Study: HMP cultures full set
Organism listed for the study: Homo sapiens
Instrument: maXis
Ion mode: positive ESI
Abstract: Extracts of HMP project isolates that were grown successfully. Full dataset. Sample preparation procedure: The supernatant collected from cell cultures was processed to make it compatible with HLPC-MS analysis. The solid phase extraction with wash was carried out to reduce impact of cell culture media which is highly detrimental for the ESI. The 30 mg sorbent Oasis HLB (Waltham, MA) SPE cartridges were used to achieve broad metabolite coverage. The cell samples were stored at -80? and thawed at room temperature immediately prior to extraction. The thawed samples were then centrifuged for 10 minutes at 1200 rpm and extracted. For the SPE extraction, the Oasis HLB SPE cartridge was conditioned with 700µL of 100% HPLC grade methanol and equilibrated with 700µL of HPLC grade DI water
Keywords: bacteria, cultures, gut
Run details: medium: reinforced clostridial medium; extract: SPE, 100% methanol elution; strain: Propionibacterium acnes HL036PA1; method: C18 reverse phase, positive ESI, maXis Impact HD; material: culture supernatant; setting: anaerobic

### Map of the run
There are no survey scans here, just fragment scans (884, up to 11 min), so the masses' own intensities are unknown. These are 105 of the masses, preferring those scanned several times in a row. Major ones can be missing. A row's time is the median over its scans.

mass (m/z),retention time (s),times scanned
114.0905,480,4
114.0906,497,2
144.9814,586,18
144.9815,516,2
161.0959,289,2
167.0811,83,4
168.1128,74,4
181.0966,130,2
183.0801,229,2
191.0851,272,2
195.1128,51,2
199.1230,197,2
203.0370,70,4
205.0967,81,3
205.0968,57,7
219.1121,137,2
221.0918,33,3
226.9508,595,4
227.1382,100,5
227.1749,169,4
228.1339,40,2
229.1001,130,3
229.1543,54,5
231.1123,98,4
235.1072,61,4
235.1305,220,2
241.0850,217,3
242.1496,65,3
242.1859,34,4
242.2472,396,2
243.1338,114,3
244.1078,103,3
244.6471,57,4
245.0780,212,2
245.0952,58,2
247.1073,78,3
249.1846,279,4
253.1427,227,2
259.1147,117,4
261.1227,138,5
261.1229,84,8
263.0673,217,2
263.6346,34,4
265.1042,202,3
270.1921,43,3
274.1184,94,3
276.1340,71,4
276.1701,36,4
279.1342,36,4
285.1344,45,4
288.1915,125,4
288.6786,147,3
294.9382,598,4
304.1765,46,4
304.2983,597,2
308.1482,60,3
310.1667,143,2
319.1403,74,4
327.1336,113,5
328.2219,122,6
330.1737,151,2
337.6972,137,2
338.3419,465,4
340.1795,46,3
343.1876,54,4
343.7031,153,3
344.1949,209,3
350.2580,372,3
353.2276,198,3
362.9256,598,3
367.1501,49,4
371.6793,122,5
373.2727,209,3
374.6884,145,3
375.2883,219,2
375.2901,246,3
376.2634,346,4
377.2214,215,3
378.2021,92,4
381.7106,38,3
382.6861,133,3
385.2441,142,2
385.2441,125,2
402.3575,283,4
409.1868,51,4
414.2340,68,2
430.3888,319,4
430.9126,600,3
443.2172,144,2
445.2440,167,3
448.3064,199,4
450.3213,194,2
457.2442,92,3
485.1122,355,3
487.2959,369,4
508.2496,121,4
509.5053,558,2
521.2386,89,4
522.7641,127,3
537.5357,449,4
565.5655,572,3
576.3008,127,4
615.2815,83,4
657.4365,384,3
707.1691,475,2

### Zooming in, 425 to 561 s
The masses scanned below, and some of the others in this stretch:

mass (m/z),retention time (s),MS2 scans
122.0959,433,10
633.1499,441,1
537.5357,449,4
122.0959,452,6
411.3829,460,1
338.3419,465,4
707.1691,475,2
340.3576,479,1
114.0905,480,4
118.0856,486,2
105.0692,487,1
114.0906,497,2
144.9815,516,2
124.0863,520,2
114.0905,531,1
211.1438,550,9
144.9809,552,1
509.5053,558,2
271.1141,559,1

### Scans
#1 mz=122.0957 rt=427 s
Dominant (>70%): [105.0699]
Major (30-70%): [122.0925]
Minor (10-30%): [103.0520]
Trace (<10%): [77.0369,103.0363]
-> Ion formula C8H12N+; adduct and structure open. Confidence 1.00.
Fragment ions: 105.0699 C8H9+ (loss of NH3)

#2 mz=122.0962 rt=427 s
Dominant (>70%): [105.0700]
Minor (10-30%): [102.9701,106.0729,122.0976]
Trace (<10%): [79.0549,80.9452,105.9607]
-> Ion formula C8H12N+; adduct and structure open. Confidence 1.00.
Fragment ions: 79.0549 C6H7+ (loss of C2H5N); 105.0700 C8H9+ (loss of NH3)

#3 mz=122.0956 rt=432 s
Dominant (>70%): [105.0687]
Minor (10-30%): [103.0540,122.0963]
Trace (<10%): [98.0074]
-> Ion formula C8H12N+; adduct and structure open. Confidence 1.00.
Fragment ions: 105.0687 C8H9+ (loss of NH3); 122.0963 precursor

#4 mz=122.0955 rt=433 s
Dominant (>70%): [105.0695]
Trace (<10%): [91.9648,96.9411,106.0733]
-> Ion formula C8H12N+; adduct and structure open. Confidence 1.00.
Fragment ions: 105.0695 C8H9+ (loss of NH3)

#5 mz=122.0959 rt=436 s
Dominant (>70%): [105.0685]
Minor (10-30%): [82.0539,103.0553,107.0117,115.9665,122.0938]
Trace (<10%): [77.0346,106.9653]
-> Ion formula C8H12N+; adduct and structure open. Confidence 1.00.
Fragment ions: 105.0685 C8H9+ (loss of NH3)

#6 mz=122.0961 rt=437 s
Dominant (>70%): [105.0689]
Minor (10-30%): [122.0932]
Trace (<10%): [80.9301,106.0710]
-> Ion formula C8H12N+; adduct and structure open. Confidence 1.00.
Fragment ions: 105.0689 C8H9+ (loss of NH3)

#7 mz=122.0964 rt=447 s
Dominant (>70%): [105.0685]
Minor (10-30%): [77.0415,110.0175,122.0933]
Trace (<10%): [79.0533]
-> Ion formula C8H12N+; adduct and structure open. Confidence 1.00.
Fragment ions: 79.0533 C6H7+ (loss of C2H5N); 105.0685 C8H9+ (loss of NH3)

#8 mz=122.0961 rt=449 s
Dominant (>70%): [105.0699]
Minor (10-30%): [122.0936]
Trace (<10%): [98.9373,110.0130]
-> Ion formula C8H12N+; adduct and structure open. Confidence 1.00.
Fragment ions: 105.0699 C8H9+ (loss of NH3)

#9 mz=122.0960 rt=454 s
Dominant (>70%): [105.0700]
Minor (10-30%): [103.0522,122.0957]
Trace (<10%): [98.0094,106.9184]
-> Ion formula C8H12N+; adduct and structure open. Confidence 1.00.
Fragment ions: 105.0700 C8H9+ (loss of NH3); 122.0957 precursor

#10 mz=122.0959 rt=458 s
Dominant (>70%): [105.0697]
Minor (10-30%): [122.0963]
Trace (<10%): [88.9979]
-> Ion formula C8H12N+; adduct and structure open. Confidence 1.00.
Fragment ions: 105.0697 C8H9+ (loss of NH3); 122.0963 precursor

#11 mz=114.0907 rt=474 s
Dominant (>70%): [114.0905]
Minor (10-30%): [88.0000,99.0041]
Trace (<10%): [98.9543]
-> Best ion formula, uncertain: C6H12NO+.

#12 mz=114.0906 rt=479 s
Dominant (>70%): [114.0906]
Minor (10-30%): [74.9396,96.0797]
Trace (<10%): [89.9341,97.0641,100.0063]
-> C6H12NO+; most likely C6H11NO as [M+H]+. No structure assigned. Confidence 0.79.
Ranked candidates for C6H11NO [M+H]+: 0.08 5-imino-3-methylpent-1-en-2-ol, C=C(O)C(C)CC=N; 0.08 Caprolactam, OC1=NCCCCC1; 0.04 NC1C=CCCC1O (in silico); 0.80 none of these
Fragment ions: 96.0797 C6H10N+ (loss of H2O); 97.0641 C6H9O+ (loss of NH3); 114.0906 precursor

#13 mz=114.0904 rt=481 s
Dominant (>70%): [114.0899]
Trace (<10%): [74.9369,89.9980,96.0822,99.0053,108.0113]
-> Best ion formula, uncertain: C6H12NO+. This scan alone may not settle the call.

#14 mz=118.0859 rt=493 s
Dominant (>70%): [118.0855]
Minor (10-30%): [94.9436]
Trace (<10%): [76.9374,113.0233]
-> Ion formula C5H12NO2+; adduct and structure open.

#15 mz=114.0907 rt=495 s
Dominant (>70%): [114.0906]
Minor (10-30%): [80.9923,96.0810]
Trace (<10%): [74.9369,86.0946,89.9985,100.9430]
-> Best ion formula, uncertain: C6H12NO+. This scan alone may not settle the call.

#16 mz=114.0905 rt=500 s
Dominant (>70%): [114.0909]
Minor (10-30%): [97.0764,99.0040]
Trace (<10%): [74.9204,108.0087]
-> Best ion formula, uncertain: C6H12NO+.

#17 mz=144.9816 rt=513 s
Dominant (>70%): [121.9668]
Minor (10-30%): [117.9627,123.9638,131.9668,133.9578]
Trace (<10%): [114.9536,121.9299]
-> Likely inorganic or metal-containing ion. Confidence 0.80.

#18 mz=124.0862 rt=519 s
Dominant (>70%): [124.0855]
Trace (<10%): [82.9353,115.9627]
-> Ion formula C6H10N3+; adduct and structure open. This scan alone may not settle the call.

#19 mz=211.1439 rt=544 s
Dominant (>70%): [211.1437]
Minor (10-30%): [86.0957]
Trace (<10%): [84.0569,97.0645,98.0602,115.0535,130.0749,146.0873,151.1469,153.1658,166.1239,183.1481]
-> C11H19N2O2+; most likely C11H18N2O2 as [M+H]+. No structure assigned. Confidence 0.95. Likely class: Carboxylic acids and derivatives.
Ranked candidates for C11H18N2O2 [M+H]+: 0.33 Cyclo(proline-leucine), CC(C)CC1NC(=O)C2CCCN2C1=O; 0.67 none of these
Fragment ions: 86.0957 C5H12N+; 97.0645 C6H9O+; 98.0602 C5H8NO+; 115.0535 C9H7+; 183.1481 C10H19N2O+ (loss of CO); 211.1437 precursor

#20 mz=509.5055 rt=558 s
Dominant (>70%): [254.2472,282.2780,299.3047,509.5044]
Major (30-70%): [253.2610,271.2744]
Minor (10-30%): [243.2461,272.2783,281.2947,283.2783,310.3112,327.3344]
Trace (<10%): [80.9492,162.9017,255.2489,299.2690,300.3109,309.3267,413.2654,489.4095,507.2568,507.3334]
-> C32H65N2O2+; most likely C32H64N2O2 as [M+H]+. No structure assigned. Confidence 0.91.
Ranked candidates for C32H64N2O2 [M+H]+: 0.50 N-[2-(tetradecanoylamino)ethyl]hexadecanamide, CCCCCCCCCCCCCCCC(=O)NCCNC(=O)CCCCCCCCCCCCC; 0.50 none of these
Fragment ions: 253.2610 C16H33N2+; 254.2472 C16H32NO+; 271.2744 C16H35N2O+; 281.2947 C18H37N2+; 282.2780 C18H36NO+; 299.2690 C17H35N2O2+; 299.3047 C18H39N2O+; 309.3267 C20H41N2+; 310.3112 C20H40NO+; 327.3344 C20H43N2O+; 509.5044 precursor

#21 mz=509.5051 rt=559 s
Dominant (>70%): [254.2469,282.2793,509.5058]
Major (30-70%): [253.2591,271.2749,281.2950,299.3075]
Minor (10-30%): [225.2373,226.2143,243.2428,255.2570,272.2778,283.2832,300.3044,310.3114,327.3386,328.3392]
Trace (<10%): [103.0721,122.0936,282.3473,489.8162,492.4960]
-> C32H65N2O2+; most likely C32H64N2O2 as [M+H]+. No structure assigned. Confidence 0.91.
Ranked candidates for C32H64N2O2 [M+H]+: 0.50 N-[2-(tetradecanoylamino)ethyl]hexadecanamide, CCCCCCCCCCCCCCCC(=O)NCCNC(=O)CCCCCCCCCCCCC; 0.50 none of these
Fragment ions: 226.2143 C14H28NO+; 243.2428 C14H31N2O+; 254.2469 C16H32NO+; 271.2749 C16H35N2O+; 281.2950 C18H37N2+; 282.2793 C18H36NO+; 310.3114 C20H40NO+; 509.5058 precursor

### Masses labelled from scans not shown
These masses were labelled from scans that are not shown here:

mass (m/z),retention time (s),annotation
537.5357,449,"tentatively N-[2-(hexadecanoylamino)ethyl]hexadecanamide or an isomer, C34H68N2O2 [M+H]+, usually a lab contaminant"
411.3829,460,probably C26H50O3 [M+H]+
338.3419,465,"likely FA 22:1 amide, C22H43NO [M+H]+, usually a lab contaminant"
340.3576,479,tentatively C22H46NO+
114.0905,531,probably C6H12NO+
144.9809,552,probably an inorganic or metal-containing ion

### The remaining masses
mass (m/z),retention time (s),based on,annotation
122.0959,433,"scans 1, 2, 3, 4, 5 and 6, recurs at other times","C8H12N+ (perhaps background, or a peak's tail)"
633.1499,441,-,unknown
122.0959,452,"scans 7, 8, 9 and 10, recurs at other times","C8H12N+ (perhaps background, or a peak's tail)"
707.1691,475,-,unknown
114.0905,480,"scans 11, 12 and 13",probably C6H11NO [M+H]+
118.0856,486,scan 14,probably C5H12NO2+
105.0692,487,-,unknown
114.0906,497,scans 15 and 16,tentatively C6H12NO+
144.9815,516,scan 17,probably an inorganic or metal-containing ion
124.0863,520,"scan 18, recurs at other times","probably C6H10N3+ (perhaps background, or a peak's tail)"
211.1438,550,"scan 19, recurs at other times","probably C11H18N2O2 [M+H]+ (perhaps background, or a peak's tail)"
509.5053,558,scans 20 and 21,probably C32H64N2O2 [M+H]+
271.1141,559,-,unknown